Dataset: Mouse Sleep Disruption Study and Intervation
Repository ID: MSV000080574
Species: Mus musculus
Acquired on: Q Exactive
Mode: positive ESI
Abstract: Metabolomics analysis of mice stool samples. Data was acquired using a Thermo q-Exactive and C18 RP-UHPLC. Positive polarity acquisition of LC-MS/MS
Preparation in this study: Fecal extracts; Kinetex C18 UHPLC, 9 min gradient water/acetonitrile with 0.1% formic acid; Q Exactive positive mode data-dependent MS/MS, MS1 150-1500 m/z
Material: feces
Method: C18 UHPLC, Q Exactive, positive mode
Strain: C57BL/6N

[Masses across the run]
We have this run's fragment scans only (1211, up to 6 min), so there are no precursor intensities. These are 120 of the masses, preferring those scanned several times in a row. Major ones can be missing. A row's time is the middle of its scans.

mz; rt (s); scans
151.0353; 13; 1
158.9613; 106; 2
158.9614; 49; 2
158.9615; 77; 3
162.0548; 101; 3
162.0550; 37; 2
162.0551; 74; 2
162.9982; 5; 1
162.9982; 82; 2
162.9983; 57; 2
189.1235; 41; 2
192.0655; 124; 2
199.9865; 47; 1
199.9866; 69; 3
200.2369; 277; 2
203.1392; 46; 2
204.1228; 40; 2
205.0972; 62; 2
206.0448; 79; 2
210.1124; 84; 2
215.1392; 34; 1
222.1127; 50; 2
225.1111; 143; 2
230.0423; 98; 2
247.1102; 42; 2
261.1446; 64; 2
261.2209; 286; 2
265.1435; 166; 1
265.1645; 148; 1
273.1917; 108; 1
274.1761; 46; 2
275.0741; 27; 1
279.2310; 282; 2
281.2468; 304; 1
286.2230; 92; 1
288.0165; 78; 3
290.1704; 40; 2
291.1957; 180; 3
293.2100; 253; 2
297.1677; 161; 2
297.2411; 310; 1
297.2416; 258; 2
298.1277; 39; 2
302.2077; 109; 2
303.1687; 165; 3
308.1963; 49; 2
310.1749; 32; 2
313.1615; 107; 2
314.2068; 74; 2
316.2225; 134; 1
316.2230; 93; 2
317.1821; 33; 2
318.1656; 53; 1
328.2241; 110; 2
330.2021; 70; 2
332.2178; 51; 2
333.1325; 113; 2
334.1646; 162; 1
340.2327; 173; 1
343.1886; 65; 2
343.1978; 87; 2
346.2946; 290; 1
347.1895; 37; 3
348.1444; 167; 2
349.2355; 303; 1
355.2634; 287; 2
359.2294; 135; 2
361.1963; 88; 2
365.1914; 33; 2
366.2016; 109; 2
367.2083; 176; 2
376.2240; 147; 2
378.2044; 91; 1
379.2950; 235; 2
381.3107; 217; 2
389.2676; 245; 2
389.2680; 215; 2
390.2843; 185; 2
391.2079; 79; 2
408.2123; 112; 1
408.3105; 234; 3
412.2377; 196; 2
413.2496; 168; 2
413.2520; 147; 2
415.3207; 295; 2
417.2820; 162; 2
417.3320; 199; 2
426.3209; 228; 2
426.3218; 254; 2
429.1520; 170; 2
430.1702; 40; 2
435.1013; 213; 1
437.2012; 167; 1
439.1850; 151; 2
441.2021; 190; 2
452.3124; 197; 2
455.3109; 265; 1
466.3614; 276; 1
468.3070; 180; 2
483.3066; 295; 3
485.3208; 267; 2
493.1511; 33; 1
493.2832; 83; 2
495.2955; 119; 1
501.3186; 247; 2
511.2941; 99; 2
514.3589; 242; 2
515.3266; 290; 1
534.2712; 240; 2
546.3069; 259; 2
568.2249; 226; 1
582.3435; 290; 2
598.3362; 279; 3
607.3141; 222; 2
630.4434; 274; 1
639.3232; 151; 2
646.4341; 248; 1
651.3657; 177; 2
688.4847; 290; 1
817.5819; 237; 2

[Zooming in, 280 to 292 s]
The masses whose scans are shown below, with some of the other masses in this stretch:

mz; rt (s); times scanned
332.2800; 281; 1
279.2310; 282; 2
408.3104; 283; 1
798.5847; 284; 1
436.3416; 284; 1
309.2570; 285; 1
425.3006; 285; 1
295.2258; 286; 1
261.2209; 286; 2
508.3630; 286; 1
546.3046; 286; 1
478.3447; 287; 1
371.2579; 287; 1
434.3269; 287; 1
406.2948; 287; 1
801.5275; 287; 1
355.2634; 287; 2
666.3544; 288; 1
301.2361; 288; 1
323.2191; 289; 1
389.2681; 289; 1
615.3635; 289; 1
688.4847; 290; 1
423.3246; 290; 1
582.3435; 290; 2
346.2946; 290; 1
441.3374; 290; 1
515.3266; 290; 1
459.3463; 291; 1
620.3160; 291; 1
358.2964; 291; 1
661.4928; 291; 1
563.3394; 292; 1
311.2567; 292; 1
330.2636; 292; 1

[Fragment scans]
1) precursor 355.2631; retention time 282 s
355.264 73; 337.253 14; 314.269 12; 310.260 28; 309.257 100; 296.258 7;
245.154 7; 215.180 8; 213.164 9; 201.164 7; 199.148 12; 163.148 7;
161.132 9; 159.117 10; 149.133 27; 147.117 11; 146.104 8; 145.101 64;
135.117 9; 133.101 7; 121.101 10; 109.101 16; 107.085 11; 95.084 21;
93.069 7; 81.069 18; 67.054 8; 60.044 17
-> The ion is C24H35O2+. Class: Steroids and steroid derivatives. May be an in-source fragment.
Assigned peaks: m/z 67.054 C5H7+; m/z 81.069 C6H9+; m/z 93.069 C7H9+; m/z 95.084 C7H11+; m/z 107.085 C8H11+; m/z 109.101 C8H13+; m/z 121.101 C9H13+; m/z 133.101 C10H13+; m/z 135.117 C10H15+; m/z 145.101 C11H13+; m/z 147.117 C11H15+; m/z 149.133 C11H17+; m/z 159.117 C12H15+; m/z 161.132 C12H17+; m/z 163.148 C12H19+; m/z 199.148 C15H19+; m/z 201.164 C15H21+; m/z 213.164 C16H21+; m/z 215.180 C16H23+; m/z 245.154 C16H21O2+; m/z 309.257 C23H33+ (loss of CH2O2); m/z 337.253 C24H33O+ (loss of H2O); m/z 355.264 C24H35O2+ (precursor)

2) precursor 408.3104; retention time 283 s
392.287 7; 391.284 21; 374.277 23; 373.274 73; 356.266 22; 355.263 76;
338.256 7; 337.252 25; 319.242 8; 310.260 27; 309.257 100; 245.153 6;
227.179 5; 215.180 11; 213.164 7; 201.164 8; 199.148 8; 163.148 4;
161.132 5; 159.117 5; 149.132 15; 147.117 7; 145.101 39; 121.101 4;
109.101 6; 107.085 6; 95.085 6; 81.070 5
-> Tentative: 12-Ketolithocholic acid (C24H38O4, [M+NH4]+), CC(CCC(=O)O)C1CCC2C3CCC4CC(O)CCC4(C)C3CC(=O)C12C, or a close isomer.
Assigned peaks: m/z 81.070 C6H9+; m/z 95.085 C7H11+; m/z 107.085 C8H11+; m/z 109.101 C8H13+; m/z 121.101 C9H13+; m/z 145.101 C11H13+; m/z 147.117 C11H15+; m/z 149.132 C11H17+; m/z 159.117 C12H15+; m/z 161.132 C12H17+; m/z 163.148 C12H19+; m/z 199.148 C15H19+; m/z 201.164 C15H21+; m/z 213.164 C16H21+; m/z 215.180 C16H23+; m/z 309.257 C23H33+; m/z 337.252 C24H33O+; m/z 355.263 C24H35O2+ (loss of 2 H2O + NH3); m/z 373.274 C24H37O3+ (loss of H2O + NH3); m/z 391.284 C24H39O4+ (loss of NH3)

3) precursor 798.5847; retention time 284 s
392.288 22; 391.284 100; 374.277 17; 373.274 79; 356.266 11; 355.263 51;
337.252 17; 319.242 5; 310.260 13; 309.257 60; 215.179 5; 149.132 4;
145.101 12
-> Elutes with scan 2, and together they fit one molecule, C24H38O4, as [M+NH4]+ there and [2M+NH4]+ here. Likely 12-Ketolithocholic acid, CC(CCC(=O)O)C1CCC2C3CCC4CC(O)CCC4(C)C3CC(=O)C12C or a close isomer (C24H38O4, [2M+NH4]+). Class: Steroids and steroid derivatives. Another ion of the same compound would help confirm this.
Assigned peaks: m/z 145.101 C11H13+; m/z 215.179 C16H23+; m/z 309.257 C23H33+; m/z 319.242 C24H31+; m/z 337.252 C24H33O+; m/z 355.263 C24H35O2+; m/z 373.274 C24H37O3+; m/z 391.284 C24H39O4+

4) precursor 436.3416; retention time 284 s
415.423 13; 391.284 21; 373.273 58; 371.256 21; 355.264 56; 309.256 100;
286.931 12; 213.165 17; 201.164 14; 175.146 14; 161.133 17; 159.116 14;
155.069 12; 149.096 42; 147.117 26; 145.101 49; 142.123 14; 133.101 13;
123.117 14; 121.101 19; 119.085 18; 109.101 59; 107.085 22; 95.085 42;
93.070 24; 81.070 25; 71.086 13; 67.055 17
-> The ion is C26H46NO4+. Class: Steroids and steroid derivatives.
Assigned peaks: m/z 67.055 C5H7+; m/z 71.086 C5H11+; m/z 81.070 C6H9+; m/z 93.070 C7H9+; m/z 95.085 C7H11+; m/z 107.085 C8H11+; m/z 109.101 C8H13+; m/z 119.085 C9H11+; m/z 121.101 C9H13+; m/z 123.117 C9H15+; m/z 133.101 C10H13+; m/z 145.101 C11H13+; m/z 147.117 C11H15+; m/z 149.096 C10H13O+; m/z 155.069 C8H11O3+; m/z 159.116 C12H15+; m/z 161.133 C12H17+; m/z 201.164 C15H21+; m/z 213.165 C16H21+; m/z 309.256 C23H33+; m/z 355.264 C24H35O2+; m/z 373.273 C24H37O3+; m/z 391.284 C24H39O4+ (loss of C2H7N)

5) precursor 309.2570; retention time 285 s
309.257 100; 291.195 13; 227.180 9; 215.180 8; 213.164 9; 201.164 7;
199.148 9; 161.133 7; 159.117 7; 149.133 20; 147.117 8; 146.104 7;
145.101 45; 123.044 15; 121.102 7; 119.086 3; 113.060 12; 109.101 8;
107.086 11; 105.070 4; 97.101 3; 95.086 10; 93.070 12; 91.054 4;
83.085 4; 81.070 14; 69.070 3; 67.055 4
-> The ion is C23H33+. May be an in-source fragment.
Assigned peaks: m/z 67.055 C5H7+; m/z 69.070 C5H9+; m/z 81.070 C6H9+; m/z 83.085 C6H11+; m/z 91.054 C7H7+; m/z 93.070 C7H9+; m/z 95.086 C7H11+; m/z 97.101 C7H13+; m/z 105.070 C8H9+; m/z 107.086 C8H11+; m/z 109.101 C8H13+; m/z 119.086 C9H11+; m/z 121.102 C9H13+; m/z 145.101 C11H13+; m/z 147.117 C11H15+; m/z 149.133 C11H17+; m/z 159.117 C12H15+; m/z 161.133 C12H17+; m/z 199.148 C15H19+; m/z 201.164 C15H21+; m/z 213.164 C16H21+ (loss of C7H12); m/z 215.180 C16H23+ (loss of C7H10); m/z 227.180 C17H23+ (loss of C6H10); m/z 309.257 C23H33+ (precursor)

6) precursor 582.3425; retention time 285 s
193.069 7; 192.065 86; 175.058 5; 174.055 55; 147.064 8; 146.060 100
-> The ion is C34H48NO7+. Class: Steroids and steroid derivatives.
Assigned peaks: m/z 146.060 C9H8NO+; m/z 174.055 C10H8NO2+; m/z 192.065 C10H10NO3+

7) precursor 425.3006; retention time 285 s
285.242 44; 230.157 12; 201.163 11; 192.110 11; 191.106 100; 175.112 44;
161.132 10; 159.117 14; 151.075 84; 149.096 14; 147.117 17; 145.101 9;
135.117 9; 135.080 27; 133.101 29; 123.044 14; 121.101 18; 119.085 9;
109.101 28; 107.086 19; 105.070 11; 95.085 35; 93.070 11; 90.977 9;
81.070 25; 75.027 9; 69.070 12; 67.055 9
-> The ion is C28H41O3+.
Assigned peaks: m/z 67.055 C5H7+; m/z 69.070 C5H9+; m/z 81.070 C6H9+; m/z 93.070 C7H9+; m/z 95.085 C7H11+; m/z 105.070 C8H9+; m/z 107.086 C8H11+; m/z 109.101 C8H13+; m/z 119.085 C9H11+; m/z 121.101 C9H13+; m/z 123.044 C7H7O2+; m/z 133.101 C10H13+; m/z 135.080 C9H11O+; m/z 135.117 C10H15+; m/z 145.101 C11H13+; m/z 147.117 C11H15+; m/z 149.096 C10H13O+; m/z 151.075 C9H11O2+; m/z 159.117 C12H15+; m/z 161.132 C12H17+; m/z 175.112 C12H15O+; m/z 191.106 C12H15O2+; m/z 201.163 C15H21+; m/z 285.242 C17H33O3+

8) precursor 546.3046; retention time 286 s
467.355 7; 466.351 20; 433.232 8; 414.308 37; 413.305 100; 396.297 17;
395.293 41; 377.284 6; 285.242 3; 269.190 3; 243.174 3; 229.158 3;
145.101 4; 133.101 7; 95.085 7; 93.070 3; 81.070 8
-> Ion formula probably C27H48NO8S+. A better scan would help confirm this.
Assigned peaks: m/z 81.070 C6H9+; m/z 95.085 C7H11+; m/z 133.101 C10H13+; m/z 377.284 C24H41OS+; m/z 413.305 C24H45O3S+; m/z 466.351 C27H48NO5+ (loss of SO3)

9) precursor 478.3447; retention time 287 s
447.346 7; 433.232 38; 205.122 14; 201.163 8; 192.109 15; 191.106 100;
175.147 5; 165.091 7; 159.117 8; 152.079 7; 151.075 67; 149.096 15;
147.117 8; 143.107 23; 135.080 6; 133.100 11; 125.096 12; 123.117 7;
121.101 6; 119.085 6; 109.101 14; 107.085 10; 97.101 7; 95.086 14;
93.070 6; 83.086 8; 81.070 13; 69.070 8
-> By mass alone: 159.117 C12H15+, 147.117 C11H15+, 123.117 C9H15+, 121.101 C9H13+, 119.085 C9H11+, 109.101 C8H13+, 107.085 C8H11+, 97.101 C7H13+, 95.086 C7H11+, 93.070 C7H9+, 83.086 C6H11+, 81.070 C6H9+, 69.070 C5H9+. No formula scored well. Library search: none.

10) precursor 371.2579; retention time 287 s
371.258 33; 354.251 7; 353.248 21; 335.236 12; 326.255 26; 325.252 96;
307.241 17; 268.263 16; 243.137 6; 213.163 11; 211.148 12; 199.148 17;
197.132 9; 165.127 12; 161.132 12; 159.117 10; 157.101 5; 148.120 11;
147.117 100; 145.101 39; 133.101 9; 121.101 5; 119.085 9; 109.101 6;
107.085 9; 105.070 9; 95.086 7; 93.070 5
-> The ion is C24H35O3+. Class: Steroids and steroid derivatives.
Assigned peaks: m/z 93.070 C7H9+; m/z 95.086 C7H11+; m/z 105.070 C8H9+; m/z 107.085 C8H11+; m/z 109.101 C8H13+; m/z 119.085 C9H11+; m/z 121.101 C9H13+; m/z 133.101 C10H13+; m/z 145.101 C11H13+; m/z 147.117 C11H15+; m/z 157.101 C12H13+; m/z 159.117 C12H15+; m/z 161.132 C12H17+; m/z 165.127 C11H17O+; m/z 197.132 C15H17+; m/z 199.148 C15H19+; m/z 211.148 C16H19+; m/z 213.163 C16H21+; m/z 243.137 C16H19O2+; m/z 307.241 C23H31+ (loss of CH2O2 + H2O); m/z 325.252 C23H33O+ (loss of CH2O2); m/z 335.236 C24H31O+ (loss of 2 H2O); m/z 353.248 C24H33O2+ (loss of H2O); m/z 371.258 C24H35O3+ (precursor)

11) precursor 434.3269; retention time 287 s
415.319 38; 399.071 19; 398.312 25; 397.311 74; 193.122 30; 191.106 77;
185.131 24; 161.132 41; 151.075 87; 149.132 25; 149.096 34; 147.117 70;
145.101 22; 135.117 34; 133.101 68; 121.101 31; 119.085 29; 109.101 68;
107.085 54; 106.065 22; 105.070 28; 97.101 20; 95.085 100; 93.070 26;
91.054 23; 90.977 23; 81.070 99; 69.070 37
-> The ion is C26H44NO4+.
Assigned peaks: m/z 69.070 C5H9+; m/z 81.070 C6H9+; m/z 91.054 C7H7+; m/z 93.070 C7H9+; m/z 95.085 C7H11+; m/z 97.101 C7H13+; m/z 105.070 C8H9+; m/z 107.085 C8H11+; m/z 109.101 C8H13+; m/z 119.085 C9H11+; m/z 121.101 C9H13+; m/z 133.101 C10H13+; m/z 135.117 C10H15+; m/z 145.101 C11H13+; m/z 147.117 C11H15+; m/z 149.096 C10H13O+; m/z 149.132 C11H17+; m/z 151.075 C9H11O2+; m/z 161.132 C12H17+; m/z 185.131 C14H17+; m/z 191.106 C12H15O2+; m/z 193.122 C12H17O2+

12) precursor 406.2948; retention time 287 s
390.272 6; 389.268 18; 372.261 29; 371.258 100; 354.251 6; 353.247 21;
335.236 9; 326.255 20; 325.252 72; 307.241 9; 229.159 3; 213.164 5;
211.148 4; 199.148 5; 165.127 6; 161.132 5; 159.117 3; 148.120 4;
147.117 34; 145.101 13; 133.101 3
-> C24H40NO4+; most likely C24H36O4 as [M+NH4]+. No structure assigned. Class: Steroids and steroid derivatives.
Assigned peaks: m/z 145.101 C11H13+; m/z 147.117 C11H15+; m/z 161.132 C12H17+; m/z 165.127 C11H17O+; m/z 199.148 C15H19+; m/z 211.148 C16H19+; m/z 213.164 C16H21+; m/z 307.241 C23H31+; m/z 325.252 C23H33O+; m/z 335.236 C24H31O+; m/z 353.247 C24H33O2+ (loss of 2 H2O + NH3); m/z 371.258 C24H35O3+ (loss of H2O + NH3); m/z 389.268 C24H37O4+ (loss of NH3)
Ranked candidates for C24H36O4 [M+NH4]+: 3,12-Diketocholanic acid, CC(CCC(=O)O)C1CCC2C3CCC4CC(=O)CCC4(C)C3CC(=O)C12C, p=45%; 3,7-Diketocholanic acid, CC(CCC(=O)O)C1CCC2C3C(=O)CC4CC(=O)CCC4(C)C3CCC12C, p=7%; none of these, p=48%

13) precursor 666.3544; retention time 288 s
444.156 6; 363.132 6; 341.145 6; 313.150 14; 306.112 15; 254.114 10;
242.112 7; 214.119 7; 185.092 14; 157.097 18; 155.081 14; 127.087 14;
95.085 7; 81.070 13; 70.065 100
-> Ion formula probably C32H52N5O8S+.
Assigned peaks: m/z 70.065 C4H8N+; m/z 81.070 C6H9+; m/z 95.085 C7H11+; m/z 127.087 C6H11N2O+; m/z 155.081 C7H11N2O2+; m/z 157.097 C7H13N2O2+; m/z 185.092 C8H13N2O3+; m/z 214.119 C9H16N3O3+; m/z 254.114 C11H16N3O4+; m/z 444.156 C17H26N5O7S+

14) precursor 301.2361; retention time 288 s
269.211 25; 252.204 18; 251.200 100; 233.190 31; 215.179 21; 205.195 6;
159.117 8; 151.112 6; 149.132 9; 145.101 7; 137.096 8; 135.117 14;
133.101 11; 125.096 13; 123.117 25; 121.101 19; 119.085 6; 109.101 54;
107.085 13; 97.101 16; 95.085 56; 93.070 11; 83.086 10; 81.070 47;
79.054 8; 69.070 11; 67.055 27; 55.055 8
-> C17H33O4+; most likely C17H32O4 as [M+H]+. No structure assigned.
Assigned peaks: m/z 55.055 C4H7+; m/z 67.055 C5H7+; m/z 69.070 C5H9+; m/z 79.054 C6H7+; m/z 81.070 C6H9+; m/z 83.086 C6H11+; m/z 93.070 C7H9+; m/z 95.085 C7H11+; m/z 97.101 C7H13+; m/z 107.085 C8H11+; m/z 109.101 C8H13+; m/z 119.085 C9H11+; m/z 121.101 C9H13+; m/z 123.117 C9H15+; m/z 125.096 C8H13O+; m/z 133.101 C10H13+; m/z 135.117 C10H15+; m/z 137.096 C9H13O+; m/z 145.101 C11H13+; m/z 149.132 C11H17+; m/z 151.112 C10H15O+; m/z 159.117 C12H15+; m/z 205.195 C15H25+; m/z 215.179 C16H23+; m/z 233.190 C16H25O+; m/z 251.200 C16H27O2+; m/z 269.211 C16H29O3+ (loss of CH4O)
Ranked candidates for C17H32O4 [M+H]+: methyl 16-hydroxy-9-oxohexadecanoate, COC(=O)CCCCCCCC(=O)CCCCCCCO, p=49%; methyl 16-hydroxy-8-oxohexadecanoate, COC(=O)CCCCCCC(=O)CCCCCCCCO, p=5%; none of these, p=46%

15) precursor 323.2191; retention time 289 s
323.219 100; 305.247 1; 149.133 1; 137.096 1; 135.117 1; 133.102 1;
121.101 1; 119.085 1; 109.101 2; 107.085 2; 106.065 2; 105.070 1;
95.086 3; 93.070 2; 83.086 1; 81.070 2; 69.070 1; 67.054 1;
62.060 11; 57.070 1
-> Appears at about the same time as scan 14, and the two masses fit one molecule, C17H32O4, as [M+H]+ there and [M+Na]+ here. Without that clue: Ion formula probably C19H31O4+. A better scan would help confirm this.
Assigned peaks: m/z 57.070 C4H9+; m/z 67.054 C5H7+; m/z 69.070 C5H9+; m/z 81.070 C6H9+; m/z 83.086 C6H11+; m/z 93.070 C7H9+; m/z 95.086 C7H11+; m/z 105.070 C8H9+; m/z 107.085 C8H11+; m/z 109.101 C8H13+; m/z 119.085 C9H11+; m/z 121.101 C9H13+; m/z 133.102 C10H13+; m/z 135.117 C10H15+; m/z 137.096 C9H13O+; m/z 149.133 C11H17+; m/z 323.219 C19H31O4+ (precursor)

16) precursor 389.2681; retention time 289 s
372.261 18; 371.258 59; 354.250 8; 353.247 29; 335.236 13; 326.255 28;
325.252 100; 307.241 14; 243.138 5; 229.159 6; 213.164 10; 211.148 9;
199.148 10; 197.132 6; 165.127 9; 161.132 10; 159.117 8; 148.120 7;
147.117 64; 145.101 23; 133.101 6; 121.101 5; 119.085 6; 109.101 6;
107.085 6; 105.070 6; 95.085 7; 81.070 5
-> Elutes with scan 12, and together they fit one molecule, C24H36O4, as [M+NH4]+ there and [M+H]+ here. The ion is then C24H37O4+.
Assigned peaks: m/z 81.070 C6H9+; m/z 95.085 C7H11+; m/z 105.070 C8H9+; m/z 107.085 C8H11+; m/z 109.101 C8H13+; m/z 119.085 C9H11+; m/z 121.101 C9H13+; m/z 133.101 C10H13+; m/z 145.101 C11H13+; m/z 147.117 C11H15+; m/z 159.117 C12H15+; m/z 161.132 C12H17+; m/z 165.127 C11H17O+; m/z 197.132 C15H17+; m/z 199.148 C15H19+; m/z 211.148 C16H19+; m/z 213.164 C16H21+; m/z 229.159 C16H21O+; m/z 243.138 C16H19O2+; m/z 307.241 C23H31+; m/z 325.252 C23H33O+ (loss of CH2O2 + H2O); m/z 335.236 C24H31O+ (loss of 3 H2O); m/z 353.247 C24H33O2+ (loss of 2 H2O); m/z 371.258 C24H35O3+ (loss of H2O)

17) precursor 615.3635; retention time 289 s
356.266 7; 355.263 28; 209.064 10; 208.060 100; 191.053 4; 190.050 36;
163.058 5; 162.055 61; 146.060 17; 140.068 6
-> Ion formula probably C34H51N2O8+. Class: Steroids and steroid derivatives.
Assigned peaks: m/z 146.060 C9H8NO+; m/z 162.055 C9H8NO2+; m/z 190.050 C10H8NO3+; m/z 208.060 C10H10NO4+; m/z 355.263 C24H35O2+

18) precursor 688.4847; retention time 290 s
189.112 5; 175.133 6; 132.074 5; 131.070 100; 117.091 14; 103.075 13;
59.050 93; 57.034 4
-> C33H70NO13+; most likely C33H66O13 as [M+NH4]+. No structure assigned. Class: Organooxygen compounds.
Assigned peaks: m/z 57.034 C3H5O+; m/z 59.050 C3H7O+; m/z 103.075 C5H11O2+; m/z 117.091 C6H13O2+; m/z 131.070 C6H11O3+; m/z 175.133 C9H19O3+; m/z 189.112 C9H17O4+
Ranked candidates for C33H66O13 [M+NH4]+: CC(O)COC(C)COC(C)COC(C)COC(C)COC(C)COC(C)COC(C)COC(C)COC(C)COC(C)C(=O)O (in silico), p=10%; CC(O)COC(C)COC(C)COC(C)COC(C)COC(C)COC(C)COC(C)COC(C)COC(C)COCCC(=O)O, p=8%; none of these, p=82%

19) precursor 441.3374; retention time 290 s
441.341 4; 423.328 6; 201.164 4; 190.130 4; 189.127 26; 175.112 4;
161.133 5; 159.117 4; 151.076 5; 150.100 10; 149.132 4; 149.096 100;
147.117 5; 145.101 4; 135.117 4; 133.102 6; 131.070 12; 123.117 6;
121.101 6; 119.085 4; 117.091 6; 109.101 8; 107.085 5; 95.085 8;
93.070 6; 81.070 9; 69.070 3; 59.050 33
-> The ion is C29H45O3+.
Assigned peaks: m/z 59.050 C3H7O+; m/z 81.070 C6H9+; m/z 93.070 C7H9+; m/z 95.085 C7H11+; m/z 107.085 C8H11+; m/z 109.101 C8H13+; m/z 117.091 C6H13O2+; m/z 121.101 C9H13+; m/z 123.117 C9H15+; m/z 131.070 C6H11O3+; m/z 133.102 C10H13+; m/z 145.101 C11H13+; m/z 147.117 C11H15+; m/z 149.096 C10H13O+; m/z 149.132 C11H17+; m/z 151.076 C9H11O2+; m/z 161.133 C12H17+; m/z 189.127 C13H17O+; m/z 201.164 C15H21+; m/z 423.328 C29H43O2+ (loss of H2O); m/z 441.341 C29H45O3+ (precursor)

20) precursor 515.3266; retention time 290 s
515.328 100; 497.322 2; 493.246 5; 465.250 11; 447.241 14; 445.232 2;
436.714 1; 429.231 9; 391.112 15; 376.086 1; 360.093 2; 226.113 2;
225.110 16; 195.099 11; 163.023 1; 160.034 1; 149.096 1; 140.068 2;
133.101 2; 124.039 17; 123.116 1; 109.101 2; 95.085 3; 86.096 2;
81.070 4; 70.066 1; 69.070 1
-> By mass alone: 133.101 C10H13+, 123.116 C9H15+, 109.101 C8H13+, 95.085 C7H11+, 86.096 C5H12N+, 81.070 C6H9+, 70.066 C4H8N+, 69.070 C5H9+. No formula scored well. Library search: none.

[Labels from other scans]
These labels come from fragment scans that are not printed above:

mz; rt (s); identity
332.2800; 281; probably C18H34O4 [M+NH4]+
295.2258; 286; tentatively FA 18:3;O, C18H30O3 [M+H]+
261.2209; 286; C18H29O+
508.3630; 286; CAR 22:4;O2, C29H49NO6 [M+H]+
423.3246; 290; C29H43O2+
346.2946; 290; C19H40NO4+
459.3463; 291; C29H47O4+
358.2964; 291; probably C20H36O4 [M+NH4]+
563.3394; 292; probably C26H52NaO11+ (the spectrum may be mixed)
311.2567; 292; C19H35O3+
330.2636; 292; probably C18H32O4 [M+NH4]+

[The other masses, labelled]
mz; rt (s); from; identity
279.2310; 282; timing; probably [M+H-2H2O]+ of the molecule that gives 332.2800 (C18H34O4)
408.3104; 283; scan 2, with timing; probably [M+NH4]+ of the molecule that gives 798.5847 (likely 12-Ketolithocholic acid or an isomer)
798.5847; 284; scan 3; likely 12-Ketolithocholic acid or an isomer, C24H38O4 [2M+NH4]+
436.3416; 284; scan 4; C26H46NO4+
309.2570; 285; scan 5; probably C23H33+
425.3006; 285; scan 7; C28H41O3+
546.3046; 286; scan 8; tentatively C27H48NO8S+
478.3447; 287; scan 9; unknown
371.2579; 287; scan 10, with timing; probably [M+H-H2O]+ of the molecule that gives 406.2948 (C24H36O4)
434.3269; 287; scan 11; C26H44NO4+
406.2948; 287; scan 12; probably C24H36O4 [M+NH4]+
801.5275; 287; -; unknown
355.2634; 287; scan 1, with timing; probably [M+H-2H2O]+ of the molecule that gives 798.5847 (likely 12-Ketolithocholic acid or an isomer)
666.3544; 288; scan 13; tentatively C32H52N5O8S+
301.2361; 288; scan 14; probably C17H32O4 [M+H]+
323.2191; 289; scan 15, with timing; tentatively C19H31O4+, though it may just be [M+Na]+ of the molecule that gives 301.2361 (C17H32O4)
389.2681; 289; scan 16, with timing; probably [M+H]+ of the molecule that gives 406.2948 (C24H36O4)
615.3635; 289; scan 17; tentatively C34H51N2O8+
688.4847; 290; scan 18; probably C33H66O13 [M+NH4]+
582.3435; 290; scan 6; C34H48NO7+
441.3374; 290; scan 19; C29H45O3+
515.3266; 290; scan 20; unknown
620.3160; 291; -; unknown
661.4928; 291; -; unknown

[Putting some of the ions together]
- At 281 s, 2 masses probably come from one molecule, C18H34O4: 332.2800 [M+NH4]+ and 279.2310 [M+H-2H2O]+.
- At 284 s, 3 masses probably come from one molecule, likely 12-Ketolithocholic acid or an isomer (C24H38O4): 798.5847 [2M+NH4]+, 408.3104 [M+NH4]+ and 355.2634 [M+H-2H2O]+.
- At 287 s, 3 masses probably come from one molecule, C24H36O4: 406.2948 [M+NH4]+, 389.2681 [M+H]+ and 371.2579 [M+H-H2O]+.